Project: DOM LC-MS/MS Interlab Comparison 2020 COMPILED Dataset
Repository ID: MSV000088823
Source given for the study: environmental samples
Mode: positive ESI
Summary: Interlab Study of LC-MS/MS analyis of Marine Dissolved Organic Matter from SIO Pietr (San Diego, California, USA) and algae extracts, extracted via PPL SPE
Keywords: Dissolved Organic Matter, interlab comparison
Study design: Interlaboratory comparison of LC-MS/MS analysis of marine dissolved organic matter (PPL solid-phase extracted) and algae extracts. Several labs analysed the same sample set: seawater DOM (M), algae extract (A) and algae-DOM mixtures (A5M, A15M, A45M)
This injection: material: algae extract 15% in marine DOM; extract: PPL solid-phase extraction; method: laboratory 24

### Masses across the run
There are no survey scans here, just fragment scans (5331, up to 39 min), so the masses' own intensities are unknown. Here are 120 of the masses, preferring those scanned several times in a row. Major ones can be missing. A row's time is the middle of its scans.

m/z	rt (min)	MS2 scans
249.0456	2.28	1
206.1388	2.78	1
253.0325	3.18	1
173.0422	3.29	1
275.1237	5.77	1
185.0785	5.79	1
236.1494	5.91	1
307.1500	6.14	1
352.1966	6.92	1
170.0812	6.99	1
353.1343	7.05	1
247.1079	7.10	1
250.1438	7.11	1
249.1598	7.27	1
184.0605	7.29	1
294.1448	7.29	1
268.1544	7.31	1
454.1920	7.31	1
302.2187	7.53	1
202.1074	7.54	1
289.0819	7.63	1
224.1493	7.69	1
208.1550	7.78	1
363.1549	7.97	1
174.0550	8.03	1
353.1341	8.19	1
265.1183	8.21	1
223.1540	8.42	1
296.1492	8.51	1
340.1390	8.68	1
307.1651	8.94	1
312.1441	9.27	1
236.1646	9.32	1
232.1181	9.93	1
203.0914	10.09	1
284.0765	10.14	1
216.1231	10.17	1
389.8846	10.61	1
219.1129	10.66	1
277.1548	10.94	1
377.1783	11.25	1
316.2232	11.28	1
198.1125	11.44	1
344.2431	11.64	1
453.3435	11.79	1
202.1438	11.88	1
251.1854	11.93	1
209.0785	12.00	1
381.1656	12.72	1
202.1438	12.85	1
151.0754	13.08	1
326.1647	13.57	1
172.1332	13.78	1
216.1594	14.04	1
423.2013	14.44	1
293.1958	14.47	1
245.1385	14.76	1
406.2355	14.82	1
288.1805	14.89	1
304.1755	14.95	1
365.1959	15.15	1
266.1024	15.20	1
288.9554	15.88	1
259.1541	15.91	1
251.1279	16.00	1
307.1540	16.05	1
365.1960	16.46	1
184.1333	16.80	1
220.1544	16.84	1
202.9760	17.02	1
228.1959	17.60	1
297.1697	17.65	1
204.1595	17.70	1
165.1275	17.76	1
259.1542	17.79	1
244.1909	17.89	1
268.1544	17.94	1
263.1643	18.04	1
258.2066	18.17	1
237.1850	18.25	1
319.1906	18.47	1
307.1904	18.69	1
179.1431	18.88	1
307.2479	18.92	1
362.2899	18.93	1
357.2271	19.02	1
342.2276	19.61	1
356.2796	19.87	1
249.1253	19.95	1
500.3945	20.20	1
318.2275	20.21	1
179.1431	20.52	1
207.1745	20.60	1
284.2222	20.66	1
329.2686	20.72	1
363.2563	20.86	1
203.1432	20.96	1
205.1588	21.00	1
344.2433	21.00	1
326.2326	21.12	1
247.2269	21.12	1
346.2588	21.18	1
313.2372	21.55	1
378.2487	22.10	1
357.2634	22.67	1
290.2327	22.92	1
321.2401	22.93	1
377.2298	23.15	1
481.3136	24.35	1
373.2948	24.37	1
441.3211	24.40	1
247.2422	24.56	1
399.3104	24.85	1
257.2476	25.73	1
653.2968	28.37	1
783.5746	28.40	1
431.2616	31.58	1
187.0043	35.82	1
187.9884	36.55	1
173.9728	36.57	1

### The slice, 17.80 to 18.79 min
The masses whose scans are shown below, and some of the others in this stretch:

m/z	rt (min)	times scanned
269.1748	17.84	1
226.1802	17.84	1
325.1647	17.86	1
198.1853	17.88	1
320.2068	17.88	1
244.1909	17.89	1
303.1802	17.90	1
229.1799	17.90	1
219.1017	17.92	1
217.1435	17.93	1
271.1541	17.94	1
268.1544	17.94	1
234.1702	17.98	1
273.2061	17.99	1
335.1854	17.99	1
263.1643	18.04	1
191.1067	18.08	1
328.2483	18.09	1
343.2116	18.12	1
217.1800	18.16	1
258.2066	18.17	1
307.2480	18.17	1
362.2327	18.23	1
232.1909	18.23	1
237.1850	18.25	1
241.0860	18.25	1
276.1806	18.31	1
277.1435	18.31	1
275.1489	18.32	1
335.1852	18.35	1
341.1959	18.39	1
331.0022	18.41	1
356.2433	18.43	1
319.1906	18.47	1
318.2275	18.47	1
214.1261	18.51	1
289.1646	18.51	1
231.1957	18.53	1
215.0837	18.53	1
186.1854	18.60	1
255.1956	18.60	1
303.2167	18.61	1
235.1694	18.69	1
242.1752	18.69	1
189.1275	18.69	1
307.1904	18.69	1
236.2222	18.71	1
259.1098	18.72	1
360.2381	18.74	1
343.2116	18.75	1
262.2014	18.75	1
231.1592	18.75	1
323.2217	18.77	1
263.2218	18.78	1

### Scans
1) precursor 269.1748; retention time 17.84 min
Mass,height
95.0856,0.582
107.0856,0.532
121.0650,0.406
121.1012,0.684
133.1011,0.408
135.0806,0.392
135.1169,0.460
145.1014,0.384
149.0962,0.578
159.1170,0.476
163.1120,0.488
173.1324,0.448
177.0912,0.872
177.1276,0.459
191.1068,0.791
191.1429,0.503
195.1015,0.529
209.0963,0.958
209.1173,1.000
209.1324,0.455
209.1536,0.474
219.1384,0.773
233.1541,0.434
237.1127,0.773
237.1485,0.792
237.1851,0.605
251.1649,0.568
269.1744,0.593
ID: The ion is C15H25O4+. (p = 1.00).
Peaks: m/z 95.0856 C7H11+ | m/z 107.0856 C8H11+ | m/z 121.0650 C8H9O+ | m/z 121.1012 C9H13+ | m/z 133.1011 C10H13+ | m/z 135.0806 C9H11O+ | m/z 135.1169 C10H15+ | m/z 145.1014 C11H13+ | m/z 149.0962 C10H13O+ | m/z 159.1170 C12H15+ | m/z 163.1120 C11H15O+ | m/z 173.1324 C13H17+ | m/z 177.1276 C12H17O+ (C3H8O3 lost) | m/z 191.1068 C12H15O2+ | m/z 191.1429 C13H19O+ (C2H6O3 lost) | m/z 195.1015 C11H15O3+ (C4H10O lost) | m/z 209.1173 C12H17O3+ (C3H8O lost) | m/z 209.1536 C13H21O2+ (C2H4O2 lost) | m/z 219.1384 C14H19O2+ | m/z 233.1541 C15H21O2+ (2 H2O lost) | m/z 237.1485 C14H21O3+ (CH4O lost) | m/z 251.1649 C15H23O3+ (H2O lost) | m/z 269.1744 C15H25O4+ precursor

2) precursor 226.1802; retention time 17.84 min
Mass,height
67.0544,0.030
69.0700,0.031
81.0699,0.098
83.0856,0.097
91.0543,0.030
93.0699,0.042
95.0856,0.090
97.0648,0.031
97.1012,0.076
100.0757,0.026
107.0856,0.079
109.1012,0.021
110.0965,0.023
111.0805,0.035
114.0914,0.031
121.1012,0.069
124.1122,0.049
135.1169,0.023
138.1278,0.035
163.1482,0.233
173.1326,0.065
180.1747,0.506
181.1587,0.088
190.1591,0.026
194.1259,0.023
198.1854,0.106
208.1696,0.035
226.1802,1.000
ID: The ion is C13H24NO2+. (p = 1.00).
Peaks: m/z 67.0544 C5H7+ | m/z 69.0700 C5H9+ | m/z 81.0699 C6H9+ | m/z 83.0856 C6H11+ | m/z 91.0543 C7H7+ | m/z 93.0699 C7H9+ | m/z 95.0856 C7H11+ | m/z 97.0648 C6H9O+ | m/z 97.1012 C7H13+ | m/z 100.0757 C5H10NO+ | m/z 107.0856 C8H11+ | m/z 109.1012 C8H13+ | m/z 110.0965 C7H12N+ | m/z 111.0805 C7H11O+ | m/z 114.0914 C6H12NO+ | m/z 121.1012 C9H13+ | m/z 124.1122 C8H14N+ | m/z 135.1169 C10H15+ (C3H9NO2 lost) | m/z 138.1278 C9H16N+ (C4H8O2 lost) | m/z 163.1482 C12H19+ (CH5NO2 lost) | m/z 173.1326 C13H17+ (2 H2O + NH3 lost) | m/z 180.1747 C12H22N+ (CH2O2 lost) | m/z 181.1587 C12H21O+ (CH3NO lost) | m/z 190.1591 C13H20N+ (2 H2O lost) | m/z 198.1854 C12H24NO+ (CO lost) | m/z 208.1696 C13H22NO+ (H2O lost) | m/z 226.1802 C13H24NO2+ precursor

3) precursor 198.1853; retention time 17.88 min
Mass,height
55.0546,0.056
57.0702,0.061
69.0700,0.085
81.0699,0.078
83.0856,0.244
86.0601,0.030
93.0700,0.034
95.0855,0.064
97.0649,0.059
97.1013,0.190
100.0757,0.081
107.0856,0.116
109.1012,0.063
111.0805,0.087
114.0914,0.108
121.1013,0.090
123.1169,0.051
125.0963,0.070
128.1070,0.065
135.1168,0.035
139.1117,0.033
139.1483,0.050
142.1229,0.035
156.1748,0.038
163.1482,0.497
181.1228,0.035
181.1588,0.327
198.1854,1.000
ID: Level 3: related to the [M+H-H2O]+ ion of 12-Hydroxy lauric acid, O=C(O)CCCCCCCCCCCO, with +HN -O (-0.9840 Da). That gives C12H24NO+. Probably O replaced by NH (such as acid to amide); the site is not known.
Peaks: m/z 55.0546 C4H7+ | m/z 57.0702 C4H9+ | m/z 69.0700 C5H9+ | m/z 81.0699 C6H9+ | m/z 83.0856 C6H11+ | m/z 93.0700 C7H9+ | m/z 95.0855 C7H11+ | m/z 97.0649 C6H9O+ | m/z 97.1013 C7H13+ | m/z 100.0757 C5H10NO+ (C7H14 lost) | m/z 107.0856 C8H11+ | m/z 109.1012 C8H13+ (C4H11NO lost) | m/z 111.0805 C7H11O+ (C5H13N lost) | m/z 114.0914 C6H12NO+ (C6H12 lost) | m/z 121.1013 C9H13+ | m/z 123.1169 C9H15+ (C3H9NO lost) | m/z 125.0963 C8H13O+ (C4H11N lost) | m/z 128.1070 C7H14NO+ (C5H10 lost) | m/z 135.1168 C10H15+ | m/z 139.1117 C9H15O+ (C3H9N lost) | m/z 139.1483 C10H19+ (C2H5NO lost) | m/z 142.1229 C8H16NO+ (C4H8 lost) | m/z 163.1482 C12H19+ (H2O + NH3 lost) | m/z 181.1588 C12H21O+ (NH3 lost) | m/z 198.1854 C12H24NO+ precursor

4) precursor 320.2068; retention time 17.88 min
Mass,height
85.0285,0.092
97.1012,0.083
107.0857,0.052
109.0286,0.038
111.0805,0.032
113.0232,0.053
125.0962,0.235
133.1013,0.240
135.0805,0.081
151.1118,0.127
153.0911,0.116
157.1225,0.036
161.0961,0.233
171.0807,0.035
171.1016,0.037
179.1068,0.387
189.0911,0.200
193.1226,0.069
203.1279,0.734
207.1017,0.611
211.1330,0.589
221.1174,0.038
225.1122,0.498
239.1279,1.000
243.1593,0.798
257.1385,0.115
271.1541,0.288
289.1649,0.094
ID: The ion is C15H30NO6+. (p = 1.00).
Peaks: m/z 85.0285 C4H5O2+ | m/z 97.1012 C7H13+ | m/z 107.0857 C8H11+ | m/z 113.0232 C5H5O3+ | m/z 125.0962 C8H13O+ | m/z 133.1013 C10H13+ | m/z 135.0805 C9H11O+ | m/z 151.1118 C10H15O+ | m/z 153.0911 C9H13O2+ | m/z 161.0961 C11H13O+ | m/z 189.0911 C12H13O2+ | m/z 193.1226 C12H17O2+ | m/z 203.1279 C10H19O4+ | m/z 207.1017 C12H15O3+ | m/z 211.1330 C12H19O3+ | m/z 225.1122 C12H17O4+ | m/z 239.1279 C13H19O4+ | m/z 243.1593 C13H23O4+ (C2H7NO2 lost) | m/z 257.1385 C13H21O5+ | m/z 271.1541 C14H23O5+ | m/z 289.1649 C14H25O6+ (CH5N lost)

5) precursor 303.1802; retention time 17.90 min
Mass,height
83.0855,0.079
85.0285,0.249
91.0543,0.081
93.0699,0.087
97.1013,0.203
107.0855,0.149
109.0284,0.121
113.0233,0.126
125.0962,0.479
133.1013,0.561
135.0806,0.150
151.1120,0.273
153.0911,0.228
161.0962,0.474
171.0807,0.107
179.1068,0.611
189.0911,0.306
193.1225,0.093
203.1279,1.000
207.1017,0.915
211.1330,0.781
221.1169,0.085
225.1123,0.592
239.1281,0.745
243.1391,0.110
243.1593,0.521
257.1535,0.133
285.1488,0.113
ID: Ion C15H27O6+, likely [M+H]+ of C15H26O6; structure open. (p = 0.99). Likely class: Fatty Acyls.
Peaks: m/z 83.0855 C6H11+ | m/z 85.0285 C4H5O2+ | m/z 91.0543 C7H7+ | m/z 93.0699 C7H9+ | m/z 97.1013 C7H13+ | m/z 107.0855 C8H11+ | m/z 109.0284 C6H5O2+ | m/z 113.0233 C5H5O3+ | m/z 125.0962 C8H13O+ | m/z 133.1013 C10H13+ | m/z 135.0806 C9H11O+ | m/z 151.1120 C10H15O+ | m/z 153.0911 C9H13O2+ | m/z 161.0962 C11H13O+ | m/z 171.0807 C12H11O+ | m/z 189.0911 C12H13O2+ | m/z 193.1225 C12H17O2+ | m/z 203.1279 C10H19O4+ | m/z 207.1017 C12H15O3+ | m/z 211.1330 C12H19O3+ (C3H8O3 lost) | m/z 221.1169 C13H17O3+ | m/z 225.1123 C12H17O4+ | m/z 239.1281 C13H19O4+ | m/z 243.1593 C13H23O4+ (C2H4O2 lost)

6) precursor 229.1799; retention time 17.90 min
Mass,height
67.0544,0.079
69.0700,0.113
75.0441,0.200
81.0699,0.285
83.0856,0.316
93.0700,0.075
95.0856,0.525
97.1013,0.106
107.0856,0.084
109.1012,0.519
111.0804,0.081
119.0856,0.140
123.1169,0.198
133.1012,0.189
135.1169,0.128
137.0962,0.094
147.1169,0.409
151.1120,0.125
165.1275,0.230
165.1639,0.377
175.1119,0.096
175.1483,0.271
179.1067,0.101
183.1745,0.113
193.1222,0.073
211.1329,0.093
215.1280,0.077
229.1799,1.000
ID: Ion C13H25O3+, likely [M+H]+ of C13H24O3; structure open. (p = 0.91).
Peaks: m/z 67.0544 C5H7+ | m/z 69.0700 C5H9+ | m/z 75.0441 C3H7O2+ | m/z 81.0699 C6H9+ | m/z 83.0856 C6H11+ | m/z 93.0700 C7H9+ | m/z 95.0856 C7H11+ | m/z 97.1013 C7H13+ | m/z 107.0856 C8H11+ | m/z 109.1012 C8H13+ | m/z 111.0804 C7H11O+ | m/z 119.0856 C9H11+ | m/z 123.1169 C9H15+ | m/z 133.1012 C10H13+ | m/z 135.1169 C10H15+ | m/z 147.1169 C11H15+ | m/z 151.1120 C10H15O+ | m/z 165.1275 C11H17O+ | m/z 165.1639 C12H21+ (CH2O2 + H2O lost) | m/z 175.1483 C13H19+ (3 H2O lost) | m/z 183.1745 C12H23O+ (CH2O2 lost) | m/z 229.1799 C13H25O3+ precursor

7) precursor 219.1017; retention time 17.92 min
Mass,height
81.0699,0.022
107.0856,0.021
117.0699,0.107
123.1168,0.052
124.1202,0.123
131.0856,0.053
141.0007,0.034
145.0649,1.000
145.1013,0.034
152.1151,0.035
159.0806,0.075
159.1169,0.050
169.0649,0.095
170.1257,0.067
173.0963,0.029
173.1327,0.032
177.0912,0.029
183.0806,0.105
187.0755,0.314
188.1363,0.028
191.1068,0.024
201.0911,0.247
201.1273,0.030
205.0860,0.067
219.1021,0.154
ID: The ion is C13H15O3+. (p = 0.99).
Peaks: m/z 117.0699 C9H9+ | m/z 131.0856 C10H11+ (C3H4O3 lost) | m/z 145.0649 C10H9O+ (C3H6O2 lost) | m/z 159.0806 C11H11O+ (C2H4O2 lost) | m/z 169.0649 C12H9O+ | m/z 183.0806 C13H11O+ (2 H2O lost) | m/z 187.0755 C12H11O2+ (CH4O lost) | m/z 201.0911 C13H13O2+ (H2O lost) | m/z 205.0860 C12H13O3+ (CH2 lost) | m/z 219.1021 C13H15O3+ precursor

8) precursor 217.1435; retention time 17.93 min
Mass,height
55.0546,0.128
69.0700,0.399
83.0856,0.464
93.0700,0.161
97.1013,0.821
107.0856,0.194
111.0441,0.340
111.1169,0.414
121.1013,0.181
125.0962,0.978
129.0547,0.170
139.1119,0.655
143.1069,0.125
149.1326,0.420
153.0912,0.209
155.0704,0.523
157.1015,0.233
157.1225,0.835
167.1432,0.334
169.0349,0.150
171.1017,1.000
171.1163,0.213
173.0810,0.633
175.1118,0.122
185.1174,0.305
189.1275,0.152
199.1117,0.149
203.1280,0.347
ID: The ion is C11H21O4+. May be an in-source fragment. (p = 0.99).
Peaks: m/z 55.0546 C4H7+ | m/z 69.0700 C5H9+ | m/z 83.0856 C6H11+ | m/z 93.0700 C7H9+ | m/z 97.1013 C7H13+ | m/z 107.0856 C8H11+ | m/z 111.0441 C6H7O2+ | m/z 111.1169 C8H15+ | m/z 121.1013 C9H13+ | m/z 125.0962 C8H13O+ (C3H8O3 lost) | m/z 129.0547 C6H9O3+ (C5H12O lost) | m/z 139.1119 C9H15O+ (C2H6O3 lost) | m/z 143.1069 C8H15O2+ (C3H6O2 lost) | m/z 153.0912 C9H13O2+ | m/z 155.0704 C8H11O3+ | m/z 157.1225 C9H17O2+ (C2H4O2 lost) | m/z 171.1017 C9H15O3+ (C2H6O lost) | m/z 173.0810 C8H13O4+ (C3H8 lost) | m/z 185.1174 C10H17O3+ (CH4O lost) | m/z 203.1280 C10H19O4+ (CH2 lost)

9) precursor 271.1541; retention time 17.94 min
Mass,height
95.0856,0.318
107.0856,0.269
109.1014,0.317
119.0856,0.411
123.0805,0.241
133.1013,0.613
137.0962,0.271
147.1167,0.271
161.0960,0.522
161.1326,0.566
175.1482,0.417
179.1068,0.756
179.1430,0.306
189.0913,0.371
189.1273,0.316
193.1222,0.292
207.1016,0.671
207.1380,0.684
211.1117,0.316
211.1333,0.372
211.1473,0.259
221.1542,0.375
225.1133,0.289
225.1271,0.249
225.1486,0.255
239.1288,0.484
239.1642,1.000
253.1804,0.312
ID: Ion C14H23O5+, likely [M+H]+ of C14H22O5; structure open. (p = 0.84).
Peaks: m/z 95.0856 C7H11+ | m/z 107.0856 C8H11+ | m/z 109.1014 C8H13+ | m/z 119.0856 C9H11+ | m/z 123.0805 C8H11O+ | m/z 133.1013 C10H13+ | m/z 137.0962 C9H13O+ | m/z 147.1167 C11H15+ | m/z 161.0960 C11H13O+ | m/z 161.1326 C12H17+ | m/z 175.1482 C13H19+ (CH4O5 lost) | m/z 179.1068 C11H15O2+ (C3H8O3 lost) | m/z 179.1430 C12H19O+ (C2H4O4 lost) | m/z 189.0913 C12H13O2+ | m/z 189.1273 C13H17O+ | m/z 193.1222 C12H17O2+ (C2H6O3 lost) | m/z 207.1016 C12H15O3+ | m/z 207.1380 C13H19O2+ (CH2O2 + H2O lost) | m/z 211.1333 C12H19O3+ (C2H4O2 lost) | m/z 225.1133 C12H17O4+ (C2H6O lost) | m/z 225.1486 C13H21O3+ (CH2O2 lost) | m/z 239.1288 C13H19O4+ (CH4O lost)

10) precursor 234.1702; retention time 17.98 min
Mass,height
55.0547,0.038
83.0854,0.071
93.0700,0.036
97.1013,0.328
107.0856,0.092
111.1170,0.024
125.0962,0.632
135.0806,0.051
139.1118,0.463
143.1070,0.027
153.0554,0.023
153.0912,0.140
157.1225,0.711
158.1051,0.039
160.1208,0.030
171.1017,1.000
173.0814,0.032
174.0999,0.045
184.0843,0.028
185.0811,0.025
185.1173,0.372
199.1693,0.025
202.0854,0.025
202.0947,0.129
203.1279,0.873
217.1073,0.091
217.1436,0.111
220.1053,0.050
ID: Ion C11H24NO4+, likely [M+NH4]+ of C11H20O4; structure open. (p = 0.98).
Peaks: m/z 83.0854 C6H11+ | m/z 97.1013 C7H13+ | m/z 107.0856 C8H11+ | m/z 125.0962 C8H13O+ | m/z 135.0806 C9H11O+ | m/z 139.1118 C9H15O+ | m/z 153.0912 C9H13O2+ | m/z 157.1225 C9H17O2+ (C2H7NO2 lost) | m/z 171.1017 C9H15O3+ | m/z 185.1173 C10H17O3+ | m/z 203.1279 C10H19O4+ (CH5N lost) | m/z 217.1436 C11H21O4+ (NH3 lost)

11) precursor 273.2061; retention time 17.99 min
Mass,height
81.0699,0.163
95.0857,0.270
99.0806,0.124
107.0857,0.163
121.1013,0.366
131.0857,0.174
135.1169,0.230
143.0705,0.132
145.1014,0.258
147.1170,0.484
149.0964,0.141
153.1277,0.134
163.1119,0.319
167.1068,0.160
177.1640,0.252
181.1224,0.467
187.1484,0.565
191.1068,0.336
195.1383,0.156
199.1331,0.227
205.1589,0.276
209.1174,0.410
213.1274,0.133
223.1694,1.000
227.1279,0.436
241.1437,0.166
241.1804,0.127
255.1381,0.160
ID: Ion C15H29O4+, likely [M+H]+ of C15H28O4; structure open. (p = 0.99).
Peaks: m/z 81.0699 C6H9+ | m/z 95.0857 C7H11+ | m/z 99.0806 C6H11O+ | m/z 107.0857 C8H11+ | m/z 121.1013 C9H13+ | m/z 131.0857 C10H11+ | m/z 135.1169 C10H15+ | m/z 143.0705 C7H11O3+ | m/z 145.1014 C11H13+ | m/z 147.1170 C11H15+ | m/z 149.0964 C10H13O+ | m/z 153.1277 C10H17O+ | m/z 177.1640 C13H21+ | m/z 187.1484 C14H19+ | m/z 195.1383 C12H19O2+ | m/z 199.1331 C11H19O3+ (C4H10O lost) | m/z 205.1589 C14H21O+ | m/z 223.1694 C14H23O2+ | m/z 241.1804 C14H25O3+ (CH4O lost)

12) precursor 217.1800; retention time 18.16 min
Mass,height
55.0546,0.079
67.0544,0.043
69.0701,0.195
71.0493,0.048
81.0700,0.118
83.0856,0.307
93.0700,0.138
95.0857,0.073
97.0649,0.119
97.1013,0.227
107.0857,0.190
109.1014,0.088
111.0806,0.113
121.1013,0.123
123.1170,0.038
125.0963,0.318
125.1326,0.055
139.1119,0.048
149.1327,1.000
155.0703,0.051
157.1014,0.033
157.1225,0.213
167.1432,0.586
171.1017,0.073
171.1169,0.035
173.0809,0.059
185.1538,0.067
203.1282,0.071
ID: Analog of Dodecanedioic acid (O=C(O)CCCCCCCCCCC(=O)O); mass difference -13.9793, +H2 -O. That gives C12H24O3 ([M+H]+). Most simply a carbonyl reduced to CH2, position undetermined. The scaffold is a hypothesis.
Peaks: m/z 55.0546 C4H7+ | m/z 67.0544 C5H7+ | m/z 69.0701 C5H9+ | m/z 71.0493 C4H7O+ | m/z 81.0700 C6H9+ | m/z 83.0856 C6H11+ | m/z 93.0700 C7H9+ | m/z 95.0857 C7H11+ | m/z 97.0649 C6H9O+ | m/z 97.1013 C7H13+ | m/z 107.0857 C8H11+ | m/z 109.1014 C8H13+ | m/z 111.0806 C7H11O+ | m/z 121.1013 C9H13+ | m/z 123.1170 C9H15+ | m/z 125.1326 C9H17+ (C3H8O3 lost) | m/z 149.1327 C11H17+ | m/z 167.1432 C11H19O+ | m/z 185.1538 C11H21O2+ (CH4O lost)

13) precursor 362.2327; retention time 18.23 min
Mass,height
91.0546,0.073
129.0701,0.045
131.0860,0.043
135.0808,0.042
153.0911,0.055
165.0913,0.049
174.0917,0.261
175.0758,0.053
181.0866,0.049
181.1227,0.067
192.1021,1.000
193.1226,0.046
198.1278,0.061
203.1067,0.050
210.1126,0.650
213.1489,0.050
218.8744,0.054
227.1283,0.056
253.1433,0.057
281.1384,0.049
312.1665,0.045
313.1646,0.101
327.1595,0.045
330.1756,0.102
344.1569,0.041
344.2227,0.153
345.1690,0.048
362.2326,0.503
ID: The ion is C21H32NO4+. (p = 0.99).
Peaks: m/z 91.0546 C7H7+ | m/z 129.0701 C10H9+ | m/z 131.0860 C10H11+ | m/z 135.0808 C9H11O+ | m/z 153.0911 C9H13O2+ | m/z 165.0913 C10H13O2+ | m/z 174.0917 C11H12NO+ | m/z 175.0758 C11H11O2+ | m/z 181.0866 C10H13O3+ | m/z 181.1227 C11H17O2+ | m/z 192.1021 C11H14NO2+ | m/z 193.1226 C12H17O2+ | m/z 198.1278 C14H16N+ | m/z 203.1067 C13H15O2+ | m/z 210.1126 C11H16NO3+ | m/z 213.1489 C12H21O3+ | m/z 227.1283 C12H19O4+ | m/z 253.1433 C14H21O4+ | m/z 344.2227 C21H30NO3+ (H2O lost) | m/z 362.2326 C21H32NO4+ precursor

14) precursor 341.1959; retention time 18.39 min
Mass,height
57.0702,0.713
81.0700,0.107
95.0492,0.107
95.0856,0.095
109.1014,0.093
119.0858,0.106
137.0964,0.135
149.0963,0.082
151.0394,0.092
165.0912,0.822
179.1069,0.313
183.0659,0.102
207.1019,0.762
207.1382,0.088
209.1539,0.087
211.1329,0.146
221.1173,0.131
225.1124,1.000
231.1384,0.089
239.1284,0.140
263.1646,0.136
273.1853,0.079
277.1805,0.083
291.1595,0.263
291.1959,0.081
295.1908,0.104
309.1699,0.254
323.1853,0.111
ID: The ion is C18H29O6+. (p = 0.99).
Peaks: m/z 57.0702 C4H9+ | m/z 81.0700 C6H9+ | m/z 95.0492 C6H7O+ | m/z 95.0856 C7H11+ | m/z 109.1014 C8H13+ | m/z 119.0858 C9H11+ | m/z 137.0964 C9H13O+ | m/z 149.0963 C10H13O+ | m/z 151.0394 C8H7O3+ | m/z 165.0912 C10H13O2+ | m/z 179.1069 C11H15O2+ | m/z 183.0659 C9H11O4+ | m/z 207.1019 C12H15O3+ | m/z 207.1382 C13H19O2+ | m/z 209.1539 C13H21O2+ | m/z 211.1329 C12H19O3+ | m/z 221.1173 C13H17O3+ | m/z 225.1124 C12H17O4+ | m/z 231.1384 C15H19O2+ | m/z 239.1284 C13H19O4+ | m/z 263.1646 C16H23O3+ (C2H6O3 lost) | m/z 277.1805 C17H25O3+ (CH2O2 + H2O lost) | m/z 291.1595 C17H23O4+ | m/z 295.1908 C17H27O4+ (CH2O2 lost) | m/z 309.1699 C17H25O5+ (CH4O lost) | m/z 323.1853 C18H27O5+ (H2O lost)

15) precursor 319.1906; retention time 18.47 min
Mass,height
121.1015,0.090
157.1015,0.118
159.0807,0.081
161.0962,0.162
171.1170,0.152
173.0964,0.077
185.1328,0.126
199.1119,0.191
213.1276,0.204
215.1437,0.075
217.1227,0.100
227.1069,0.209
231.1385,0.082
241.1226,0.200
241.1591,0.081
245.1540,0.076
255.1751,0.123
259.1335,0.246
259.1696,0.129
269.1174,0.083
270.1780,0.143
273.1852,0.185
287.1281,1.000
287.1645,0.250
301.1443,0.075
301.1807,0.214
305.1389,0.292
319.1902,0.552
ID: The ion is C19H27O4+. (p = 1.00).
Peaks: m/z 121.1015 C9H13+ | m/z 157.1015 C12H13+ | m/z 159.0807 C11H11O+ | m/z 161.0962 C11H13O+ | m/z 171.1170 C13H15+ | m/z 173.0964 C12H13O+ | m/z 185.1328 C14H17+ | m/z 199.1119 C14H15O+ | m/z 213.1276 C15H17O+ | m/z 215.1437 C15H19O+ | m/z 217.1227 C14H17O2+ | m/z 231.1385 C15H19O2+ (C4H8O2 lost) | m/z 241.1226 C16H17O2+ | m/z 241.1591 C17H21O+ (C2H6O3 lost) | m/z 245.1540 C16H21O2+ (C3H6O2 lost) | m/z 255.1751 C18H23O+ (CH2O2 + H2O lost) | m/z 259.1335 C16H19O3+ (C3H8O lost) | m/z 259.1696 C17H23O2+ (C2H4O2 lost) | m/z 273.1852 C18H25O2+ (CH2O2 lost) | m/z 287.1645 C18H23O3+ (CH4O lost) | m/z 301.1807 C19H25O3+ (H2O lost) | m/z 319.1902 C19H27O4+ precursor

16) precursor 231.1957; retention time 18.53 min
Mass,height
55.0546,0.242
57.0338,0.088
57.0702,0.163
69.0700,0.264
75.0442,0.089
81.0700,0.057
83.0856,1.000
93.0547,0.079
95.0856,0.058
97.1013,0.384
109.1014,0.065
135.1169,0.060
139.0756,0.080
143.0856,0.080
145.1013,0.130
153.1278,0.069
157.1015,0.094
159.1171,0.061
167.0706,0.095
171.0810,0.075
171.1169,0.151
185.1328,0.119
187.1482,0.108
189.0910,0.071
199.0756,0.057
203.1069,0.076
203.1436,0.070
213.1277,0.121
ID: Ion C13H27O3+, likely [M+H]+ of C13H26O3; structure open. (p = 0.94).
Peaks: m/z 55.0546 C4H7+ | m/z 57.0338 C3H5O+ | m/z 57.0702 C4H9+ | m/z 69.0700 C5H9+ | m/z 75.0442 C3H7O2+ | m/z 81.0700 C6H9+ | m/z 83.0856 C6H11+ | m/z 93.0547 C3H9O3+ | m/z 95.0856 C7H11+ | m/z 97.1013 C7H13+ | m/z 109.1014 C8H13+ | m/z 135.1169 C10H15+ | m/z 153.1278 C10H17O+

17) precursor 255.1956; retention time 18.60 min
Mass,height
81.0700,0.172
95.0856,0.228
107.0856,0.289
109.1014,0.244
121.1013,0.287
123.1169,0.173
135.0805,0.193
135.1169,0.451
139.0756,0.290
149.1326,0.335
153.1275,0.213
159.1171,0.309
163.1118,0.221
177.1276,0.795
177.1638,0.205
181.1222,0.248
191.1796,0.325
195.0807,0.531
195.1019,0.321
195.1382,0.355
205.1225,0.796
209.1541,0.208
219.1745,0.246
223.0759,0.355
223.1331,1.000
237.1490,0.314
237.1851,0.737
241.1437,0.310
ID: Ion C15H27O3+, likely [M+H]+ of C15H26O3; structure open. (p = 0.76).
Peaks: m/z 81.0700 C6H9+ | m/z 95.0856 C7H11+ | m/z 107.0856 C8H11+ | m/z 109.1014 C8H13+ | m/z 121.1013 C9H13+ | m/z 123.1169 C9H15+ | m/z 135.0805 C9H11O+ | m/z 135.1169 C10H15+ | m/z 139.0756 C8H11O2+ | m/z 149.1326 C11H17+ | m/z 153.1275 C10H17O+ | m/z 159.1171 C12H15+ | m/z 177.1276 C12H17O+ | m/z 177.1638 C13H21+ (C2H6O3 lost) | m/z 181.1222 C11H17O2+ (C4H10O lost) | m/z 191.1796 C14H23+ (CH2O2 + H2O lost) | m/z 195.1382 C12H19O2+ (C3H8O lost) | m/z 209.1541 C13H21O2+ (C2H6O lost) | m/z 219.1745 C15H23O+ (2 H2O lost) | m/z 237.1851 C15H25O2+ (H2O lost)

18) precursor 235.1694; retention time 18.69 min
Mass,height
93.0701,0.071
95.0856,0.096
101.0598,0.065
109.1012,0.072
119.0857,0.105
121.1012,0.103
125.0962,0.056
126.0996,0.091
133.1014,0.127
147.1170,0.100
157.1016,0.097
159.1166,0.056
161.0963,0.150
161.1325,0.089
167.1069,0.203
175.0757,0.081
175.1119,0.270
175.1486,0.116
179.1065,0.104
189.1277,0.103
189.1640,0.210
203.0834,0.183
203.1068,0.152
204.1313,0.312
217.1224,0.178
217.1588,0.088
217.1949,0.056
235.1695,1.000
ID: Ion C15H23O2+, likely [M+H]+ of C15H22O2; structure open. (p = 0.71).
Peaks: m/z 93.0701 C7H9+ | m/z 95.0856 C7H11+ | m/z 101.0598 C5H9O2+ | m/z 109.1012 C8H13+ | m/z 119.0857 C9H11+ | m/z 121.1012 C9H13+ | m/z 125.0962 C8H13O+ | m/z 133.1014 C10H13+ | m/z 147.1170 C11H15+ (C4H8O2 lost) | m/z 157.1016 C12H13+ | m/z 159.1166 C12H15+ (C3H8O2 lost) | m/z 161.0963 C11H13O+ (C4H10O lost) | m/z 161.1325 C12H17+ (C3H6O2 lost) | m/z 167.1069 C10H15O2+ (C5H8 lost) | m/z 175.1119 C12H15O+ (C3H8O lost) | m/z 175.1486 C13H19+ (C2H4O2 lost) | m/z 179.1065 C11H15O2+ (C4H8 lost) | m/z 189.1277 C13H17O+ (C2H6O lost) | m/z 189.1640 C14H21+ (CH2O2 lost) | m/z 217.1588 C15H21O+ (H2O lost) | m/z 235.1695 C15H23O2+ precursor

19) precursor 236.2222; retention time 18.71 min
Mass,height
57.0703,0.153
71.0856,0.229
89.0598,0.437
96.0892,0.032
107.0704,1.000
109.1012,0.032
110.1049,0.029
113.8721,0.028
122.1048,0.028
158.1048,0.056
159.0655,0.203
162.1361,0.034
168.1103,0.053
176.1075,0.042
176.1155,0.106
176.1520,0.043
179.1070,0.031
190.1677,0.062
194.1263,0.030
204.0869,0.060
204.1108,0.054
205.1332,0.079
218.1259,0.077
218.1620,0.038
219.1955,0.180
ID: Ion C12H30NO3+, likely [M+NH4]+ of C12H26O3; structure open. (p = 0.98). Likely class: Organooxygen compounds.
Ranked candidates for C12H26O3 [M+NH4]+: 2-(2-octoxyethoxy)ethanol, CCCCCCCCOCCOCCO: 0.18 | none of these: 0.82
Peaks: m/z 57.0703 C4H9+ | m/z 71.0856 C5H11+ | m/z 107.0704 C4H11O3+ | m/z 219.1955 C12H27O3+ (NH3 lost)

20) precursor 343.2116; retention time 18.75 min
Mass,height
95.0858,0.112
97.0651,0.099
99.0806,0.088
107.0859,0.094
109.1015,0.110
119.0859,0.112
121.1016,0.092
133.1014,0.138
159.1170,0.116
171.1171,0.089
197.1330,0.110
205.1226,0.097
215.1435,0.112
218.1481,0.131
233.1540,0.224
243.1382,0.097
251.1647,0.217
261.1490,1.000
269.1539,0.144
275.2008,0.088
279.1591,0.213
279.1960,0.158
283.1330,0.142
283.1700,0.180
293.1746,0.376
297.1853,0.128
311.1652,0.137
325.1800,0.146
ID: Ion C18H31O6+, likely [M+H]+ of C18H30O6; structure open. (p = 0.93).
Peaks: m/z 95.0858 C7H11+ | m/z 97.0651 C6H9O+ | m/z 99.0806 C6H11O+ | m/z 107.0859 C8H11+ | m/z 109.1015 C8H13+ | m/z 119.0859 C9H11+ | m/z 121.1016 C9H13+ | m/z 133.1014 C10H13+ | m/z 159.1170 C12H15+ | m/z 171.1171 C13H15+ | m/z 197.1330 C15H17+ | m/z 215.1435 C15H19O+ | m/z 233.1540 C15H21O2+ | m/z 243.1382 C16H19O2+ | m/z 251.1647 C15H23O3+ (C3H8O3 lost) | m/z 261.1490 C16H21O3+ | m/z 279.1591 C16H23O4+ | m/z 279.1960 C17H27O3+ (CH2O2 + H2O lost) | m/z 293.1746 C17H25O4+

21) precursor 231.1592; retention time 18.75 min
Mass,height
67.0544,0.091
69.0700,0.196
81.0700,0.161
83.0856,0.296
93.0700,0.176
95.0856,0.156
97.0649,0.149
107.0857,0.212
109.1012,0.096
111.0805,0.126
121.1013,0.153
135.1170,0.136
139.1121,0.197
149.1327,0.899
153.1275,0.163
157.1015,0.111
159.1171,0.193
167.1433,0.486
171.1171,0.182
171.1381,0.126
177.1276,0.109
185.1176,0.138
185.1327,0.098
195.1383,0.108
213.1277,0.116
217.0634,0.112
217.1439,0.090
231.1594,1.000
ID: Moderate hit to Dodecanedioic acid, O=C(O)CCCCCCCCCCC(=O)O; C12H22O4 as [M+H]+. The formula is firmer than the structure. Lipid shorthand: FA 12:1;O2. The spectrum does not place double bonds or branches. Compound class: Lipids and lipid-like molecules > Fatty Acyls.
Peaks: m/z 67.0544 C5H7+ | m/z 69.0700 C5H9+ | m/z 81.0700 C6H9+ | m/z 83.0856 C6H11+ | m/z 93.0700 C7H9+ | m/z 95.0856 C7H11+ | m/z 97.0649 C6H9O+ | m/z 107.0857 C8H11+ | m/z 109.1012 C8H13+ | m/z 111.0805 C7H11O+ | m/z 121.1013 C9H13+ | m/z 149.1327 C11H17+ | m/z 159.1171 C12H15+ | m/z 167.1433 C11H19O+ (CH2O2 + H2O lost) | m/z 177.1276 C12H17O+ (3 H2O lost) | m/z 195.1383 C12H19O2+ (2 H2O lost) | m/z 231.1594 C12H23O4+ precursor

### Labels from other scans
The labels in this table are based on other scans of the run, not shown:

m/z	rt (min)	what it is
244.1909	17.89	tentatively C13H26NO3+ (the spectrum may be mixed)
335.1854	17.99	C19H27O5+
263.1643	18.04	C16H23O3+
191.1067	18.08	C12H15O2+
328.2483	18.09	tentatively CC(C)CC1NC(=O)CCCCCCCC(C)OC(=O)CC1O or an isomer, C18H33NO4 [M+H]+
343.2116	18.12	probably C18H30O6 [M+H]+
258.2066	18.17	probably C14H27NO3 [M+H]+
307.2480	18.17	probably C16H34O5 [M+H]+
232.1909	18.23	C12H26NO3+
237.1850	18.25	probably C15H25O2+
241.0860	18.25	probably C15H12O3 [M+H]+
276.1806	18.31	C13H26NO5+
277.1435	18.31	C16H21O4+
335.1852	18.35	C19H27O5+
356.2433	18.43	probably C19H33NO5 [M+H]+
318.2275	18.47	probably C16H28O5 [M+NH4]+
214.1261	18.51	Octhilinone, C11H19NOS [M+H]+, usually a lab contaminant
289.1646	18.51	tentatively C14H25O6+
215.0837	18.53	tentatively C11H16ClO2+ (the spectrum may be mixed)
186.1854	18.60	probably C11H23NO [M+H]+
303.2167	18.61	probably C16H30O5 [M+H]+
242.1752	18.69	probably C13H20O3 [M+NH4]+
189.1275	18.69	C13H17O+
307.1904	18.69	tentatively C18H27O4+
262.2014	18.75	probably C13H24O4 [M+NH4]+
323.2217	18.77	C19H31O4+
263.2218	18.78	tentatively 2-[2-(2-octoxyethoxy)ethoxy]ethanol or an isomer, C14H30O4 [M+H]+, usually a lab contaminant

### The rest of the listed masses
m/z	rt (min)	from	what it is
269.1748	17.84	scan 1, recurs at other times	C15H25O4+ (perhaps background, or a peak's tail)
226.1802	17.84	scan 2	C13H24NO2+
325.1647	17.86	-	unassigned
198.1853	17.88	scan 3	C12H24NO+
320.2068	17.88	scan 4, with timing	probably [M+NH4]+ of the molecule that gives 303.1802 (C15H26O6)
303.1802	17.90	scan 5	probably C15H26O6 [M+H]+
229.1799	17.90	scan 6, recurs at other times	probably C13H24O3 [M+H]+ (perhaps background, or a peak's tail)
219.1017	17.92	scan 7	C13H15O3+
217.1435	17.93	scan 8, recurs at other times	C11H21O4+ (perhaps background, or a peak's tail)
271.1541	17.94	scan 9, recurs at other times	probably C14H22O5 [M+H]+ (perhaps background, or a peak's tail)
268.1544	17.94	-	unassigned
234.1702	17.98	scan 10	probably C11H20O4 [M+NH4]+
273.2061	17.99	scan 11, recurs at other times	probably C15H28O4 [M+H]+ (perhaps background, or a peak's tail)
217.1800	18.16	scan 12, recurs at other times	probably C12H24O3 [M+H]+ (perhaps background, or a peak's tail)
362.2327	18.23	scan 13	C21H32NO4+
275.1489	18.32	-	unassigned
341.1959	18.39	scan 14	C18H29O6+
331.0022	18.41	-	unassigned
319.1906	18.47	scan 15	C19H27O4+
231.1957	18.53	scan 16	probably C13H26O3 [M+H]+
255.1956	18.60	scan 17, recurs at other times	probably C15H26O3 [M+H]+ (perhaps background, or a peak's tail)
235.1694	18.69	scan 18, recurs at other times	probably C15H22O2 [M+H]+ (perhaps background, or a peak's tail)
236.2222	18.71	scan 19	probably C12H26O3 [M+NH4]+
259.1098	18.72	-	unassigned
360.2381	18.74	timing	probably [M+NH4]+ of the molecule that gives 343.2116 (C18H30O6)
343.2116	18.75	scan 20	probably C18H30O6 [M+H]+
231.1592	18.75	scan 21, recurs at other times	tentatively Dodecanedioic acid or an isomer, C12H22O4 [M+H]+ (perhaps background, or a peak's tail)

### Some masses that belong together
- At 17.90 min, 2 masses probably come from one molecule, C15H26O6: 303.1802 [M+H]+ and 320.2068 [M+NH4]+.
- At 18.75 min, 2 masses probably come from one molecule, C18H30O6: 343.2116 [M+H]+ and 360.2381 [M+NH4]+.